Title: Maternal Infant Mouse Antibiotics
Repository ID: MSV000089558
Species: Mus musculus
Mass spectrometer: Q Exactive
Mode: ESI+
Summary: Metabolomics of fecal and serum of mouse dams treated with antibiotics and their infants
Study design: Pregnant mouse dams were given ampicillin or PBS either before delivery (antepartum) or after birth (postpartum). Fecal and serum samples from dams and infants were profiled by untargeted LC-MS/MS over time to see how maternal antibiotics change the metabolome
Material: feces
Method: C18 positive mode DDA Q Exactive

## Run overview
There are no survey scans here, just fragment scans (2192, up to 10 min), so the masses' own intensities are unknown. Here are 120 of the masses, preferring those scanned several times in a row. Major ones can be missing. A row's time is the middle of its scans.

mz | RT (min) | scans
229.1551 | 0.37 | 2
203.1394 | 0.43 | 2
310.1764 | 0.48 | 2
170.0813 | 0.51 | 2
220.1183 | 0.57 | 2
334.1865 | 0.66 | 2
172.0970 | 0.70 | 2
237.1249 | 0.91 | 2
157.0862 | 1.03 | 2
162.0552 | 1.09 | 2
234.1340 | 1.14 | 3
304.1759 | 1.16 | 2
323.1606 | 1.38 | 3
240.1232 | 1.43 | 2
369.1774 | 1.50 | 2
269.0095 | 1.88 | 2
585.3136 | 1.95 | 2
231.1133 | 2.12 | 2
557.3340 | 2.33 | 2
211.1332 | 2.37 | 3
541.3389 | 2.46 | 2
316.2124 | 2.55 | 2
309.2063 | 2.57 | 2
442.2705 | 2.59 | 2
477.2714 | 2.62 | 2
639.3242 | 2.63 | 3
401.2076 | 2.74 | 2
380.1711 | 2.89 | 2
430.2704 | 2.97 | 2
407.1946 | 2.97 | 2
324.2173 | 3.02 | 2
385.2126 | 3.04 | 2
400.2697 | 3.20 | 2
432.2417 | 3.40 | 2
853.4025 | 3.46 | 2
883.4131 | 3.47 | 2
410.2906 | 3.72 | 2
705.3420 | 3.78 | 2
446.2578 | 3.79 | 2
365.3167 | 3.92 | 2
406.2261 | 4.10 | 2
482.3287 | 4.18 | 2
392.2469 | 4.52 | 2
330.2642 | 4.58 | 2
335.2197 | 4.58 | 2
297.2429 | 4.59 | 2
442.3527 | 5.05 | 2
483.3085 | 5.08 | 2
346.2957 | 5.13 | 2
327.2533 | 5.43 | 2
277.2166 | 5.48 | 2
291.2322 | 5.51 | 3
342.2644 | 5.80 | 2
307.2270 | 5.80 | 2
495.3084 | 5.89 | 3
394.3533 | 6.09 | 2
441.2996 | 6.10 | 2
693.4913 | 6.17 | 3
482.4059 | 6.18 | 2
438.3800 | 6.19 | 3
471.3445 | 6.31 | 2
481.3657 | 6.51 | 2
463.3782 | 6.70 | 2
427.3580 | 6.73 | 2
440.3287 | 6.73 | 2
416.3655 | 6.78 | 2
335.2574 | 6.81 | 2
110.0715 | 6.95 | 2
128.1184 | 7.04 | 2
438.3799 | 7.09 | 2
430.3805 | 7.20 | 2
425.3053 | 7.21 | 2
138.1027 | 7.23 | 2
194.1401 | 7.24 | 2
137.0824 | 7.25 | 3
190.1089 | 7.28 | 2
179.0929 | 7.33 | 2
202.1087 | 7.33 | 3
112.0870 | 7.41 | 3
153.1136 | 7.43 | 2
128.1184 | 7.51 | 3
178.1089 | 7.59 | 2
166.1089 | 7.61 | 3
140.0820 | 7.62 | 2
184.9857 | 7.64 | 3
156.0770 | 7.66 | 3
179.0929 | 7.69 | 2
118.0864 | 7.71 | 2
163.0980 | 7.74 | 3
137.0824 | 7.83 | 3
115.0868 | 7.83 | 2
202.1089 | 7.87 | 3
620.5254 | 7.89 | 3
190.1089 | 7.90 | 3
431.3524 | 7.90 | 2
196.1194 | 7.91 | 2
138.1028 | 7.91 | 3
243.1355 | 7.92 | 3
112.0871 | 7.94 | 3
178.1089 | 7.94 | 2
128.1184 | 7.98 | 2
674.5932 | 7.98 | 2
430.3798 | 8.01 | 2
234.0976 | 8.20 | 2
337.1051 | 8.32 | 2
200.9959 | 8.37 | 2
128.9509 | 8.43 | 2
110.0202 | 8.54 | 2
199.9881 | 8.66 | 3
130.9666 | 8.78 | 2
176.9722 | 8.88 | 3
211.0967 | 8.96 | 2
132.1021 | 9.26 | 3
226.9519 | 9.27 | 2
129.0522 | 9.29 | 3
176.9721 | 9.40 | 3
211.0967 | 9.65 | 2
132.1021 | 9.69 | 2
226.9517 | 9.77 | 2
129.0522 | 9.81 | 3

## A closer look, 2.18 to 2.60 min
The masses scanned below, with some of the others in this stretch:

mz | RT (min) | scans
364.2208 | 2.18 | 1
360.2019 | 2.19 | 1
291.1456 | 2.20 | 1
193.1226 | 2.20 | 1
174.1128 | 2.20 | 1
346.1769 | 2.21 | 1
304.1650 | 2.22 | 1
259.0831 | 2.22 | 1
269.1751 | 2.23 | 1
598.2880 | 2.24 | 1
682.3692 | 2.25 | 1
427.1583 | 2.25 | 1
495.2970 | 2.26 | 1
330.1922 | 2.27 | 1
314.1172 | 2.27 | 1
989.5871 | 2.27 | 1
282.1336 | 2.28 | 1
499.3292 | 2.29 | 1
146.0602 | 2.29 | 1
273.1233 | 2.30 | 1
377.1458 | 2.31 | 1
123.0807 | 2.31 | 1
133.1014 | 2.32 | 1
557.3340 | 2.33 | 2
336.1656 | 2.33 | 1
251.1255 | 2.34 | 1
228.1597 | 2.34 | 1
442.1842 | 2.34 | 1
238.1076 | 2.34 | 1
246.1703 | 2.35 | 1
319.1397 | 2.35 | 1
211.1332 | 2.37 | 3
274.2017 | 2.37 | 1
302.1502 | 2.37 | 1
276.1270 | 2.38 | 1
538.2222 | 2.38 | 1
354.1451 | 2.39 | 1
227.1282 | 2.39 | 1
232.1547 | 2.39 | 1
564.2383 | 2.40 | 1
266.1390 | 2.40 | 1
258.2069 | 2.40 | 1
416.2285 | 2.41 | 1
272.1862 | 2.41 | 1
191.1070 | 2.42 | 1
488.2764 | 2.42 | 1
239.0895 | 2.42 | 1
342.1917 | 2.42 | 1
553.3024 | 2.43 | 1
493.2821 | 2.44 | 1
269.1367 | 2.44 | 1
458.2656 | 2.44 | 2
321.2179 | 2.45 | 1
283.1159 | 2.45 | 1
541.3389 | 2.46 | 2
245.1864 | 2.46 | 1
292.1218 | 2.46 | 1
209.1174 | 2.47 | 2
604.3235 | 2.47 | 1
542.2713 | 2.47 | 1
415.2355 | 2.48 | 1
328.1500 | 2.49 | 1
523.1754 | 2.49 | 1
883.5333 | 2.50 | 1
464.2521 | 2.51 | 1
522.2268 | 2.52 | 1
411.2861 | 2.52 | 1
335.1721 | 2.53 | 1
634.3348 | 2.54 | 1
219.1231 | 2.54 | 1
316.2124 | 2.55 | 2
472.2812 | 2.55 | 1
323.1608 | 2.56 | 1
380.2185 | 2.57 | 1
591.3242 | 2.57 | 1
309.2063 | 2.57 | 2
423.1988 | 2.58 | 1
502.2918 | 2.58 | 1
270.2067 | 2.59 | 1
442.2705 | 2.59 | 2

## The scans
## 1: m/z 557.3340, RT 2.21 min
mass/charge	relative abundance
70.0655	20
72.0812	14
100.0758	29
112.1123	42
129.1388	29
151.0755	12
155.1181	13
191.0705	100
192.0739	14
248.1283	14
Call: C30H45N4O6+; most likely C30H44N4O6 as [M+H]+. No structure assigned. (p = 0.76).
Peak formulas, by exact mass: m/z 70.0655 C4H8N+; m/z 72.0812 C4H10N+; m/z 100.0758 C5H10NO+; m/z 112.1123 C7H14N+; m/z 129.1388 C7H17N2+; m/z 151.0755 C9H11O2+; m/z 155.1181 C8H15N2O+; m/z 191.0705 C11H11O3+; m/z 248.1283 C14H18NO3+

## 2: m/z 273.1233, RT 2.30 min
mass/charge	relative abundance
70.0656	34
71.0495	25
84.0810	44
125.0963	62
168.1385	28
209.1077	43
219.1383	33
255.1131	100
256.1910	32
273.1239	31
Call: C15H17N2O3+; most likely C15H16N2O3 as [M+H]+. No structure assigned. (p = 0.88).
Peak formulas, by exact mass: m/z 70.0656 C4H8N+; m/z 71.0495 C4H7O+; m/z 84.0810 C5H10N+; m/z 125.0963 C8H13O+; m/z 209.1077 C14H13N2+; m/z 255.1131 C15H15N2O2+; m/z 273.1239 C15H17N2O3+ precursor

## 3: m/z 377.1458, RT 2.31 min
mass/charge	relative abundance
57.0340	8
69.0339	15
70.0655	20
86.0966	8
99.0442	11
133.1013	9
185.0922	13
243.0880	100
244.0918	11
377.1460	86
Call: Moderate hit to Riboflavin, Cc1cc2nc3c(=O)[nH]c(=O)nc-3n(CC(O)C(O)C(O)CO)c2cc1C; C17H20N4O6 as [M+H]+. The formula is firmer than the structure. (Pteridines and derivatives).
Peak formulas, by exact mass: m/z 57.0340 C3H5O+; m/z 69.0339 C4H5O+; m/z 99.0442 C5H7O2+; m/z 243.0880 C12H11N4O2+; m/z 377.1460 C17H21N4O6+ precursor

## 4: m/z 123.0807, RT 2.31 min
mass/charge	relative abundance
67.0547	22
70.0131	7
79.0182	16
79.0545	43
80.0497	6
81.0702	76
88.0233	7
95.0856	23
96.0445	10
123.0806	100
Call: The ion is C8H11O+. (p = 1.00).
Peak formulas, by exact mass: m/z 67.0547 C5H7+; m/z 79.0182 C5H3O+; m/z 79.0545 C6H7+; m/z 81.0702 C6H9+; m/z 95.0856 C7H11+; m/z 123.0806 C8H11O+ precursor

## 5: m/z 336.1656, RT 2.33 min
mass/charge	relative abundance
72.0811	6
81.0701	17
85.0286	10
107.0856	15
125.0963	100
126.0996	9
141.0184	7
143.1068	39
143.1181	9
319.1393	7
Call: The ion is C14H26NO8+. (p = 1.00).
Peak formulas, by exact mass: m/z 81.0701 C6H9+; m/z 85.0286 C4H5O2+; m/z 107.0856 C8H11+; m/z 125.0963 C8H13O+; m/z 141.0184 C6H5O4+; m/z 143.1068 C8H15O2+; m/z 319.1393 C14H23O8+

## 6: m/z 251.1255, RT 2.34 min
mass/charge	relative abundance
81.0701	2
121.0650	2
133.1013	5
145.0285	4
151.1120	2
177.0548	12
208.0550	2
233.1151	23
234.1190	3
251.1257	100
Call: C12H20NaO4+; most likely C12H20O4 as [M+Na]+. No structure assigned. (p = 0.95).
Peak formulas, by exact mass: m/z 81.0701 C6H9+; m/z 121.0650 C8H9O+; m/z 133.1013 C10H13+; m/z 151.1120 C10H15O+; m/z 233.1151 C12H18NaO3+; m/z 251.1257 C12H20NaO4+ precursor

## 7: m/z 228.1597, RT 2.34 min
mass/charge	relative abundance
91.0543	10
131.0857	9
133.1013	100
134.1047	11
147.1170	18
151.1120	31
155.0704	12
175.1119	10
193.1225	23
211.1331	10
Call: The ion is C12H22NO3+. (p = 1.00).
Peak formulas, by exact mass: m/z 91.0543 C7H7+; m/z 131.0857 C10H11+; m/z 133.1013 C10H13+; m/z 147.1170 C11H15+; m/z 151.1120 C10H15O+; m/z 155.0704 C8H11O3+; m/z 175.1119 C12H15O+; m/z 193.1225 C12H17O2+; m/z 211.1331 C12H19O3+

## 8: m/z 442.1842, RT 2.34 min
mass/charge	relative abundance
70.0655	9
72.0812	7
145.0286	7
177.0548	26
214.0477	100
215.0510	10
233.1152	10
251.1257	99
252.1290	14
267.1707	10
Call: Small ions: 72.0812 C4H10N+, 70.0655 C4H8N+.

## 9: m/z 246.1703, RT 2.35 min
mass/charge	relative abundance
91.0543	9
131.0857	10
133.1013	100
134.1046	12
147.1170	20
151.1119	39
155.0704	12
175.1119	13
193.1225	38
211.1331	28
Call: Comes out with scan 6, and the two masses fit one molecule, C12H20O4, as [M+Na]+ there and [M+NH4]+ here. So this ion is probably C12H24NO4+.
Peak formulas, by exact mass: m/z 91.0543 C7H7+; m/z 131.0857 C10H11+; m/z 133.1013 C10H13+; m/z 147.1170 C11H15+; m/z 151.1119 C10H15O+; m/z 175.1119 C12H15O+; m/z 193.1225 C12H17O2+; m/z 211.1331 C12H19O3+
Possible structures for C12H20O4 [M+NH4]+ (probability): 11-hydroxy-9,10-dihydrojasmonic acid, CC(O)CCCC1C(=O)CCC1CC(=O)O: 19%; 12-hydroxy-9,10-dihydrojasmonic acid, O=C(O)CC1CCC(=O)C1CCCCCO: 3%; other: 78%

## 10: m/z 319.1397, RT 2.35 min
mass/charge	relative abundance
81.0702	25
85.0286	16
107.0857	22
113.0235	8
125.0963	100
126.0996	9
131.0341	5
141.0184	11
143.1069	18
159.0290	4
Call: The ion is C14H23O8+. (p = 0.99).
Peak formulas, by exact mass: m/z 81.0702 C6H9+; m/z 85.0286 C4H5O2+; m/z 107.0857 C8H11+; m/z 113.0235 C5H5O3+; m/z 125.0963 C8H13O+; m/z 131.0341 C5H7O4+; m/z 141.0184 C6H5O4+; m/z 143.1069 C8H15O2+

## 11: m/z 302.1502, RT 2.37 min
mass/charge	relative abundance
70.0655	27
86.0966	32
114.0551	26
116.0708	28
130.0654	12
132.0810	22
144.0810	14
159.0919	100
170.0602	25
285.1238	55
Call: Likely trp-pro, NC(Cc1c[nH]c2ccccc12)C(=O)N1CCCC1C(=O)O or a close isomer (C16H19N3O3, [M+H]+). (p = 0.78). Class: Carboxylic acids and derivatives.
Peak formulas, by exact mass: m/z 70.0655 C4H8N+; m/z 86.0966 C5H12N+; m/z 114.0551 C5H8NO2+; m/z 116.0708 C5H10NO2+; m/z 130.0654 C9H8N+; m/z 132.0810 C9H10N+; m/z 144.0810 C10H10N+; m/z 159.0919 C10H11N2+; m/z 170.0602 C11H8NO+; m/z 285.1238 C16H17N2O3+

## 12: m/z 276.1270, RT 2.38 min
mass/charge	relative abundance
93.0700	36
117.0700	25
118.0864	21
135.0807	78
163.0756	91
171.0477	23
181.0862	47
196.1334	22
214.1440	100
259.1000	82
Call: The ion is C12H22NO4S+. (p = 0.99).
Peak formulas, by exact mass: m/z 93.0700 C7H9+; m/z 117.0700 C9H9+; m/z 135.0807 C9H11O+; m/z 163.0756 C10H11O2+; m/z 171.0477 C8H11O2S+; m/z 181.0862 C10H13O3+; m/z 196.1334 C11H18NO2+; m/z 214.1440 C11H20NO3+; m/z 259.1000 C12H19O4S+

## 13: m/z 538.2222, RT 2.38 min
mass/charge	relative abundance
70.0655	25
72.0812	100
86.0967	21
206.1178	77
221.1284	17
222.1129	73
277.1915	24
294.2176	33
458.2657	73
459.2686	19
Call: C25H36N3O8S+; most likely C25H35N3O8S as [M+H]+. No structure assigned. (p = 0.92).
Peak formulas, by exact mass: m/z 70.0655 C4H8N+; m/z 72.0812 C4H10N+; m/z 86.0967 C5H12N+; m/z 206.1178 C12H16NO2+; m/z 221.1284 C12H17N2O2+; m/z 222.1129 C12H16NO3+; m/z 277.1915 C16H25N2O2+; m/z 294.2176 C16H28N3O2+; m/z 458.2657 C25H36N3O5+

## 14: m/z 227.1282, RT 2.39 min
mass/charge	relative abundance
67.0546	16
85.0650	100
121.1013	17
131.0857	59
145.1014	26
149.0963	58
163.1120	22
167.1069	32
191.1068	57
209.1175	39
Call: Formula C12H18O4, ion [M+H]+. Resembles 12-hydroxyjasmonic acid (O=C(O)CC1CCC(=O)C1CC=CCCO) but not peak for peak; possibly an isomer. Class: Lipids and lipid-like molecules > Fatty Acyls.
Peak formulas, by exact mass: m/z 67.0546 C5H7+; m/z 85.0650 C5H9O+; m/z 131.0857 C10H11+; m/z 145.1014 C11H13+; m/z 149.0963 C10H13O+; m/z 163.1120 C11H15O+; m/z 167.1069 C10H15O2+; m/z 191.1068 C12H15O2+; m/z 209.1175 C12H17O3+

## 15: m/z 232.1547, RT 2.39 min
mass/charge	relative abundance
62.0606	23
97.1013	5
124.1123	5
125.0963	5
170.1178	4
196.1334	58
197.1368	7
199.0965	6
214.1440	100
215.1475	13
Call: The ion is C11H22NO4+. (p = 1.00). Class: Hydroxy acids and derivatives.
Peak formulas, by exact mass: m/z 62.0606 C2H8NO+; m/z 97.1013 C7H13+; m/z 124.1123 C8H14N+; m/z 125.0963 C8H13O+; m/z 170.1178 C9H16NO2+; m/z 196.1334 C11H18NO2+; m/z 214.1440 C11H20NO3+

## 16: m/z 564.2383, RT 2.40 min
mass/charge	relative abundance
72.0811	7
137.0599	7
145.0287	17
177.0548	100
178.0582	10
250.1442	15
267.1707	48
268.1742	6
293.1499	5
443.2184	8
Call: Small ions: 137.0599 C8H9O2+, 72.0811 C4H10N+. Candidate ion formulas, none certain: C27H38N3O8S+ 0.40.

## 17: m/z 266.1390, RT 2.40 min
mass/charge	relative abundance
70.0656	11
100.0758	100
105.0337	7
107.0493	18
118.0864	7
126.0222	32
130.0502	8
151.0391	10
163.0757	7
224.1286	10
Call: The ion is C14H20NO4+. (p = 0.99).
Peak formulas, by exact mass: m/z 70.0656 C4H8N+; m/z 100.0758 C5H10NO+; m/z 105.0337 C7H5O+; m/z 107.0493 C7H7O+; m/z 118.0864 C5H12NO2+; m/z 130.0502 C5H8NO3+; m/z 151.0391 C8H7O3+; m/z 163.0757 C10H11O2+; m/z 224.1286 C12H18NO3+

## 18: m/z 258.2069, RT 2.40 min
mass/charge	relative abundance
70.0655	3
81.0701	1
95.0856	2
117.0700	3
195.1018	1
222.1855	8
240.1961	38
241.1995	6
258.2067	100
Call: C14H28NO3+; most likely C14H27NO3 as [M+H]+. No structure assigned. (p = 0.94).
Peak formulas, by exact mass: m/z 70.0655 C4H8N+; m/z 95.0856 C7H11+; m/z 117.0700 C9H9+; m/z 222.1855 C14H24NO+; m/z 240.1961 C14H26NO2+; m/z 258.2067 C14H28NO3+ precursor
Possible structures for C14H27NO3 [M+H]+ (probability): CC1NC(CCCCCCCC(=O)O)CCC1O: 21%; other: 79%

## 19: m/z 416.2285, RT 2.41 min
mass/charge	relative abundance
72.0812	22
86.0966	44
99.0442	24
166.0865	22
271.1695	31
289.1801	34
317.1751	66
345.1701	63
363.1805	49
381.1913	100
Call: The ion is C20H34NO8+. (p = 0.99).
Peak formulas, by exact mass: m/z 99.0442 C5H7O2+; m/z 166.0865 C9H12NO2+; m/z 271.1695 C18H23O2+; m/z 289.1801 C18H25O3+; m/z 317.1751 C19H25O4+; m/z 345.1701 C20H25O5+; m/z 363.1805 C20H27O6+; m/z 381.1913 C20H29O7+

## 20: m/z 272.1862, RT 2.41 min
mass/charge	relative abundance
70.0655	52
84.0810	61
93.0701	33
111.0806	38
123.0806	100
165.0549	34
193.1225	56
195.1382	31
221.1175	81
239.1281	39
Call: Best ion formula, uncertain: C14H26NO4+. (p = 0.76).
Peak formulas, by exact mass: m/z 93.0701 C7H9+; m/z 111.0806 C7H11O+; m/z 123.0806 C8H11O+; m/z 193.1225 C12H17O2+; m/z 195.1382 C12H19O2+

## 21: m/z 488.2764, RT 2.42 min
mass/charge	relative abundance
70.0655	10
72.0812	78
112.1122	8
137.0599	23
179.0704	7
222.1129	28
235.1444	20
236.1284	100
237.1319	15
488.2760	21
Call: The ion is C26H38N3O6+. (p = 0.99). Class: Phenols.
Peak formulas, by exact mass: m/z 70.0655 C4H8N+; m/z 72.0812 C4H10N+; m/z 112.1122 C7H14N+; m/z 137.0599 C8H9O2+; m/z 179.0704 C10H11O3+; m/z 222.1129 C12H16NO3+; m/z 235.1444 C13H19N2O2+; m/z 236.1284 C13H18NO3+; m/z 488.2760 C26H38N3O6+ precursor

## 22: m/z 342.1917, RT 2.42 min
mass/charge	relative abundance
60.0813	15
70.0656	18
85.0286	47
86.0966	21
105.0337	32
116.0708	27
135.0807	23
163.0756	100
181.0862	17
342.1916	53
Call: CAR 10:3;O2, C17H27NO6, [M+H]+; acylcarnitine by its class-specific fragments.
Peak formulas, by exact mass: m/z 60.0813 C3H10N+; m/z 70.0656 C4H8N+; m/z 85.0286 C4H5O2+; m/z 86.0966 C5H12N+; m/z 105.0337 C7H5O+; m/z 116.0708 C5H10NO2+; m/z 135.0807 C9H11O+; m/z 163.0756 C10H11O2+; m/z 181.0862 C10H13O3+; m/z 342.1916 C17H28NO6+ precursor

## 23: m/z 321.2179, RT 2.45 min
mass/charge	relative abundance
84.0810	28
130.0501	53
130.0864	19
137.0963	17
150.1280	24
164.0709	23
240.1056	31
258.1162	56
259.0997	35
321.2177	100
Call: Small ions: 150.1280 C10H16N+, 137.0963 C9H13O+, 130.0864 C6H12NO2+, 130.0501 C5H8NO3+, 84.0810 C5H10N+.

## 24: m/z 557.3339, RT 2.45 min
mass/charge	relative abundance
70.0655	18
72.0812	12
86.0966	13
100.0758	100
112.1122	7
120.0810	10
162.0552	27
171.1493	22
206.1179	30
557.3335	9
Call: Best ion formula, uncertain: C30H45N4O6+. (p = 0.78). Class: Phenols.
Peak formulas, by exact mass: m/z 70.0655 C4H8N+; m/z 72.0812 C4H10N+; m/z 86.0966 C5H12N+; m/z 100.0758 C5H10NO+; m/z 112.1122 C7H14N+; m/z 120.0810 C8H10N+; m/z 162.0552 C9H8NO2+; m/z 171.1493 C9H19N2O+; m/z 206.1179 C12H16NO2+; m/z 557.3335 C30H45N4O6+ precursor

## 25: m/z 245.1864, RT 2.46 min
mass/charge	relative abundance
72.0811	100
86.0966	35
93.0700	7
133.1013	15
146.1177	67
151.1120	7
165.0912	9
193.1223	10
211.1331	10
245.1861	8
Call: C12H25N2O3+; most likely C12H24N2O3 as [M+H]+. No structure assigned. (p = 0.95). Class: Carboxylic acids and derivatives.
Peak formulas, by exact mass: m/z 72.0811 C4H10N+; m/z 86.0966 C5H12N+; m/z 93.0700 C7H9+; m/z 133.1013 C10H13+; m/z 146.1177 C7H16NO2+; m/z 151.1120 C10H15O+; m/z 245.1861 C12H25N2O3+ precursor
Possible structures for C12H24N2O3 [M+H]+ (probability): COC(=O)C(CC(C)C)NC(=O)C(N)C(C)C: 17%; other: 83%

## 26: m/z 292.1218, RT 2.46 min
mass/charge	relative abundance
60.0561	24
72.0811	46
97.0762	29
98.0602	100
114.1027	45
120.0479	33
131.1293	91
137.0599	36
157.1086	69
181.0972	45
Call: Small ions: 114.1027 C5H12N3+, 98.0602 C5H8NO+, 97.0762 C5H9N2+, 72.0811 C4H10N+.

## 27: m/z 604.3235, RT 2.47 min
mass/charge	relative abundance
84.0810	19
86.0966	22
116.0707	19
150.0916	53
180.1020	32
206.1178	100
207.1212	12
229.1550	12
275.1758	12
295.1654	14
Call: Small ions: 150.0916 C9H12NO+, 116.0707 C5H10NO2+, 86.0966 C5H12N+, 84.0810 C5H10N+. Candidate ion formulas, none certain: C31H46N3O9+ 0.47.

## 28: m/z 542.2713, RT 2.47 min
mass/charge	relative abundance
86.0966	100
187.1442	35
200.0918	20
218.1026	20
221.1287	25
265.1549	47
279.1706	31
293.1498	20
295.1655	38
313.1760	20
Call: C25H40N3O10+; most likely C25H39N3O10 as [M+H]+. No structure assigned. (p = 0.93). Class: Carboxylic acids and derivatives.
Peak formulas, by exact mass: m/z 86.0966 C5H12N+; m/z 187.1442 C9H19N2O2+; m/z 200.0918 C9H14NO4+; m/z 218.1026 C9H16NO5+; m/z 221.1287 C12H17N2O2+; m/z 265.1549 C14H21N2O3+; m/z 279.1706 C15H23N2O3+; m/z 293.1498 C15H21N2O4+; m/z 295.1655 C15H23N2O4+; m/z 313.1760 C15H25N2O5+
Possible structures for C25H39N3O10 [M+H]+ (probability): CC(C)CC(NC(=O)C(NCC(=O)C(O)C(O)C(O)CO)C(C)O)C(=O)NC(Cc1ccccc1)C(=O)O (in silico): 16%; CCC(C)C(NC(=O)C(NCC(=O)C(O)C(O)C(O)CO)C(C)O)C(=O)NC(Cc1ccccc1)C(=O)O (in silico): 3%; other: 81%

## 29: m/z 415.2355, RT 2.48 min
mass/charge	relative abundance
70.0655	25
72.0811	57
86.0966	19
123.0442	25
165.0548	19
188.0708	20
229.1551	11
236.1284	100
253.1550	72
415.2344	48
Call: Best ion formula, uncertain: C22H31N4O4+. A better scan would help confirm this. (p = 0.67).
Peak formulas, by exact mass: m/z 70.0655 C4H8N+; m/z 72.0811 C4H10N+; m/z 86.0966 C5H12N+; m/z 123.0442 C7H7O2+; m/z 165.0548 C9H9O3+; m/z 188.0708 C11H10NO2+; m/z 229.1551 C11H21N2O3+; m/z 236.1284 C13H18NO3+; m/z 253.1550 C13H21N2O3+; m/z 415.2344 C22H31N4O4+ precursor

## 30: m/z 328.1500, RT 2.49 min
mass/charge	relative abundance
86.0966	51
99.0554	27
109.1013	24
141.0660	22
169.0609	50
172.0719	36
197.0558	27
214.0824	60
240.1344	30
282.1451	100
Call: C14H22N3O6+; most likely C14H21N3O6 as [M+H]+. No structure assigned. (p = 0.79).
Peak formulas, by exact mass: m/z 86.0966 C5H12N+; m/z 99.0554 C4H7N2O+; m/z 109.1013 C8H13+; m/z 141.0660 C6H9N2O2+; m/z 169.0609 C7H9N2O3+; m/z 172.0719 C6H10N3O3+; m/z 197.0558 C8H9N2O4+; m/z 214.0824 C8H12N3O4+; m/z 240.1344 C11H18N3O3+; m/z 282.1451 C13H20N3O4+

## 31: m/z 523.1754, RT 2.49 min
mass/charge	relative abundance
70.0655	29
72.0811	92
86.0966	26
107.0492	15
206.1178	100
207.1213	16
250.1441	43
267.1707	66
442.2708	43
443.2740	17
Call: Small ions: 107.0492 C7H7O+, 86.0966 C5H12N+, 72.0811 C4H10N+, 70.0655 C4H8N+. Candidate ion formulas, none certain: C24H31N2O9S+ 0.31.

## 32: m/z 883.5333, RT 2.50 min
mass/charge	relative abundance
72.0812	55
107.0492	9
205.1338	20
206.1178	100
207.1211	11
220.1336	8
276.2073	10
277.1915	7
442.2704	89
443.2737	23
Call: The ion is C50H71N6O8+. (p = 0.91).
Peak formulas, by exact mass: m/z 72.0812 C4H10N+; m/z 107.0492 C7H7O+; m/z 205.1338 C12H17N2O+; m/z 206.1178 C12H16NO2+; m/z 220.1336 C13H18NO2+; m/z 276.2073 C16H26N3O+; m/z 277.1915 C16H25N2O2+; m/z 442.2704 C25H36N3O4+

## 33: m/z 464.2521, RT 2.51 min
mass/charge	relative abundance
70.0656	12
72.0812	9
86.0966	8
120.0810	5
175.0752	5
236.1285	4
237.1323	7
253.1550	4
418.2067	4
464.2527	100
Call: Best ion formula, uncertain: C25H35N3NaO4+. This ion alone may not settle the call. (p = 0.73).
Peak formulas, by exact mass: m/z 70.0656 C4H8N+; m/z 72.0812 C4H10N+; m/z 86.0966 C5H12N+; m/z 120.0810 C8H10N+; m/z 175.0752 C11H11O2+; m/z 236.1285 C13H18NO3+; m/z 253.1550 C13H21N2O3+; m/z 464.2527 C25H35N3NaO4+ precursor

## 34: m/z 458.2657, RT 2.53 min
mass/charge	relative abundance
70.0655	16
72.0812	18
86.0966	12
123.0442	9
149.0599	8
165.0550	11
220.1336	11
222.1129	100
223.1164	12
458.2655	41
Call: C25H36N3O5+; most likely C25H35N3O5 as [M+H]+. No structure assigned. (p = 0.92). Class: Phenols.
Peak formulas, by exact mass: m/z 70.0655 C4H8N+; m/z 72.0812 C4H10N+; m/z 86.0966 C5H12N+; m/z 123.0442 C7H7O2+; m/z 149.0599 C9H9O2+; m/z 165.0550 C9H9O3+; m/z 220.1336 C13H18NO2+; m/z 222.1129 C12H16NO3+; m/z 458.2655 C25H36N3O5+ precursor
Possible structures for C25H35N3O5 [M+H]+ (probability): NCCCCN(CCCNC(=O)CCc1ccc(O)c(O)c1)C(=O)CCc1ccc(O)cc1 (in silico): 6%; O=C(CCc1ccc(O)cc1)NCCCCNCCCNC(=O)CCc1ccc(O)c(O)c1 (in silico): 5%; other: 89%

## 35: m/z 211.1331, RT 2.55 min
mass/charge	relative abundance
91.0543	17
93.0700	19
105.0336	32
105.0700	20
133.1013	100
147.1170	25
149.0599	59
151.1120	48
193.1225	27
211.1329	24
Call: This mass peaks at the same time as that of scan 6, and the two masses fit one molecule, C12H20O4, as [M+Na]+ there and [M+H-H2O]+ here. Without that clue: [M+H]+ of C12H18O3; best candidate, uncertain: Jasmonic acid, CCC=CCC1C(=O)CCC1CC(=O)O. (p = 0.53).
Peak formulas, by exact mass: m/z 91.0543 C7H7+; m/z 93.0700 C7H9+; m/z 105.0336 C7H5O+; m/z 105.0700 C8H9+; m/z 133.1013 C10H13+; m/z 147.1170 C11H15+; m/z 149.0599 C9H9O2+; m/z 151.1120 C10H15O+; m/z 193.1225 C12H17O2+; m/z 211.1329 C12H19O3+ precursor
Possible structures for C12H18O3 [M+H]+ (probability): Jasmonic acid, CCC=CCC1C(=O)CCC1CC(=O)O: 53%; other: 47%

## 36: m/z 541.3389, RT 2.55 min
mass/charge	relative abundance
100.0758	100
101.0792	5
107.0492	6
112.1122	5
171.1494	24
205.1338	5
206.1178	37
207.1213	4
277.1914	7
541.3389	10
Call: Best ion formula, uncertain: C30H45N4O5+. (p = 0.84). Class: Phenols.
Peak formulas, by exact mass: m/z 100.0758 C5H10NO+; m/z 107.0492 C7H7O+; m/z 112.1122 C7H14N+; m/z 171.1494 C9H19N2O+; m/z 205.1338 C12H17N2O+; m/z 206.1178 C12H16NO2+; m/z 277.1914 C16H25N2O2+; m/z 541.3389 C30H45N4O5+ precursor

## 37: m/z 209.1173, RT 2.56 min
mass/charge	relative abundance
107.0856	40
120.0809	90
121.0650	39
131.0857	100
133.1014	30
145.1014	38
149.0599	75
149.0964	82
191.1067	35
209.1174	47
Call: Comes out with scan 14, and the two masses fit one molecule, C12H18O4, as [M+H]+ there and [M+H-H2O]+ here. From this scan alone: Mass differences fit H2O to 191.1067, C2H4O2 to 149.0964, CH2O2 + H2O to 145.1014. Small ions: 149.0964 C10H13O+, 145.1014 C11H13+, 133.1014 C10H13+, 131.0857 C10H11+, 121.0650 C8H9O+, 107.0856 C8H11+.

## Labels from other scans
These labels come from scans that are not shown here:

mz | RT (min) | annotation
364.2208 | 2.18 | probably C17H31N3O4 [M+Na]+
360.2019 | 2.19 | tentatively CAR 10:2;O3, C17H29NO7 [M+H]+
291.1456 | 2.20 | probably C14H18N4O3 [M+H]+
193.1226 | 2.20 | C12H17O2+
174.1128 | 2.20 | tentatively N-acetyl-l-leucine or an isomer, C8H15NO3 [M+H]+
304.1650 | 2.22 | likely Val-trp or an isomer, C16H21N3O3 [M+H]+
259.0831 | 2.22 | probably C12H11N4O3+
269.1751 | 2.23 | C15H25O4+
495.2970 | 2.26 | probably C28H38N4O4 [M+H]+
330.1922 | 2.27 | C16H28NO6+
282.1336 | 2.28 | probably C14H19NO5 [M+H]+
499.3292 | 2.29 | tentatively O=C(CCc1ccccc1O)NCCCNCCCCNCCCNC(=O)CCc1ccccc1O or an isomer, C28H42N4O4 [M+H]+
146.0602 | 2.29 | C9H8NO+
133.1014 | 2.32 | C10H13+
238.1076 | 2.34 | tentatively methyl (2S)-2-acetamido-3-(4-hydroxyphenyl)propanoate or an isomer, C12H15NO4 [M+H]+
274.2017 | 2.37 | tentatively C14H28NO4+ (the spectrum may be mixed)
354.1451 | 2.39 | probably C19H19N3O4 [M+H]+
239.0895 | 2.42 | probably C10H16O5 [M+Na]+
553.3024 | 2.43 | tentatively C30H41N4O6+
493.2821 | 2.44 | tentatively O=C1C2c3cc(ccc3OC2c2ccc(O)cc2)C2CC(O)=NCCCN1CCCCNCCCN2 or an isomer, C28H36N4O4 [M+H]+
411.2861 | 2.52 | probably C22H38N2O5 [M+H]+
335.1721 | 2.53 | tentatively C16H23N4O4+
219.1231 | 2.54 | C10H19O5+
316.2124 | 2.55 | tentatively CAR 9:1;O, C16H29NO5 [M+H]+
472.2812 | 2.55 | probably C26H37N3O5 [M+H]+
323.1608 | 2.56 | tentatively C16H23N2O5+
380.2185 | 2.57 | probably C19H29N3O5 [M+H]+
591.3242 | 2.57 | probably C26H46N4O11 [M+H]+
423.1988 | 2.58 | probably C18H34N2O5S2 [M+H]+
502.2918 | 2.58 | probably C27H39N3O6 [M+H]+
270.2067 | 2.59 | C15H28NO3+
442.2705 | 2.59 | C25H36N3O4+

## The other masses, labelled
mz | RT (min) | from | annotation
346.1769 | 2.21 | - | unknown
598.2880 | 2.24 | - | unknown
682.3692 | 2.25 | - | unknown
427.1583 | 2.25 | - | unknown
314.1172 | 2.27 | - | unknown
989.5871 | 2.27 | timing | probably [2M+H]+ of the molecule that gives 495.2970 (C28H38N4O4)
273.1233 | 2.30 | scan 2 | probably C15H16N2O3 [M+H]+
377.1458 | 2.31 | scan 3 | tentatively Riboflavin or an isomer, C17H20N4O6 [M+H]+
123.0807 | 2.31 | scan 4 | C8H11O+
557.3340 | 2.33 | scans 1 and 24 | probably C30H44N4O6 [M+H]+
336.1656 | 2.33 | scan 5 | C14H26NO8+
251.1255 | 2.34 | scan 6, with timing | probably [M+Na]+ of the molecule that gives 246.1703 (C12H20O4)
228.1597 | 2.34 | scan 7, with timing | probably [M+NH4]+ of the molecule that gives 211.1332 (tentatively Jasmonic acid)
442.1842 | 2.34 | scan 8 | unknown
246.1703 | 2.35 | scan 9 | probably C12H20O4 [M+NH4]+
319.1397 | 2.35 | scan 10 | C14H23O8+
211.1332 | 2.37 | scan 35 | tentatively Jasmonic acid, C12H18O3 [M+H]+
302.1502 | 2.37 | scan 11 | likely trp-pro or an isomer, C16H19N3O3 [M+H]+
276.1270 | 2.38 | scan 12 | C12H22NO4S+
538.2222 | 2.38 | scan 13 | probably C25H35N3O8S [M+H]+
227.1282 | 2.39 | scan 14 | tentatively 12-hydroxyjasmonic acid or an isomer, C12H18O4 [M+H]+
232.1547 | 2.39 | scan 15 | C11H22NO4+
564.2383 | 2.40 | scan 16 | unknown
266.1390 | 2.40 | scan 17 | C14H20NO4+
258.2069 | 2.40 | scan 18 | probably C14H27NO3 [M+H]+
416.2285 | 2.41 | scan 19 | C20H34NO8+
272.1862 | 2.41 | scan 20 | tentatively C14H26NO4+
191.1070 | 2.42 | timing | probably [M+H-2H2O]+ of the molecule that gives 227.1282 (tentatively 12-hydroxyjasmonic acid or an isomer)
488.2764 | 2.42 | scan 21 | C26H38N3O6+
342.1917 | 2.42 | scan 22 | CAR 10:3;O2, C17H27NO6 [M+H]+
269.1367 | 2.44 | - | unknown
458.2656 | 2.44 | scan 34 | probably C25H35N3O5 [M+H]+
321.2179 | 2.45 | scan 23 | unknown
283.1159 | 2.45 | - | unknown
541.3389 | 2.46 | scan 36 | tentatively C30H45N4O5+
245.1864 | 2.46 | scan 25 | probably C12H24N2O3 [M+H]+
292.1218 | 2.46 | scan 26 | unknown
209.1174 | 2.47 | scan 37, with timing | probably [M+H-H2O]+ of the molecule that gives 227.1282 (tentatively 12-hydroxyjasmonic acid or an isomer)
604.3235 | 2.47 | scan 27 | unknown
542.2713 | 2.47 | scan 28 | probably C25H39N3O10 [M+H]+
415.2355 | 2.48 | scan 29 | tentatively C22H31N4O4+
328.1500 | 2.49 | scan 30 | probably C14H21N3O6 [M+H]+
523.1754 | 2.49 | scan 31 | unknown
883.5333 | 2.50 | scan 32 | C50H71N6O8+
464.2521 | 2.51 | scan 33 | tentatively C25H35N3NaO4+
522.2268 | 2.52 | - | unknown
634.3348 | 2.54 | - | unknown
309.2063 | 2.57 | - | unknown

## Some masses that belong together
- At 2.26 min, 2 masses probably come from one molecule, C28H38N4O4: 495.2970 [M+H]+ and 989.5871 [2M+H]+.
- At 2.35 min, 2 masses probably come from one molecule, C12H20O4: 246.1703 [M+NH4]+ and 251.1255 [M+Na]+.
- At 2.37 min, 2 masses probably come from one molecule, tentatively Jasmonic acid (C12H18O3): 211.1332 [M+H]+ and 228.1597 [M+NH4]+.
- At 2.39 min, 3 masses probably come from one molecule, tentatively 12-hydroxyjasmonic acid or an isomer (C12H18O4): 227.1282 [M+H]+, 209.1174 [M+H-H2O]+ and 191.1070 [M+H-2H2O]+.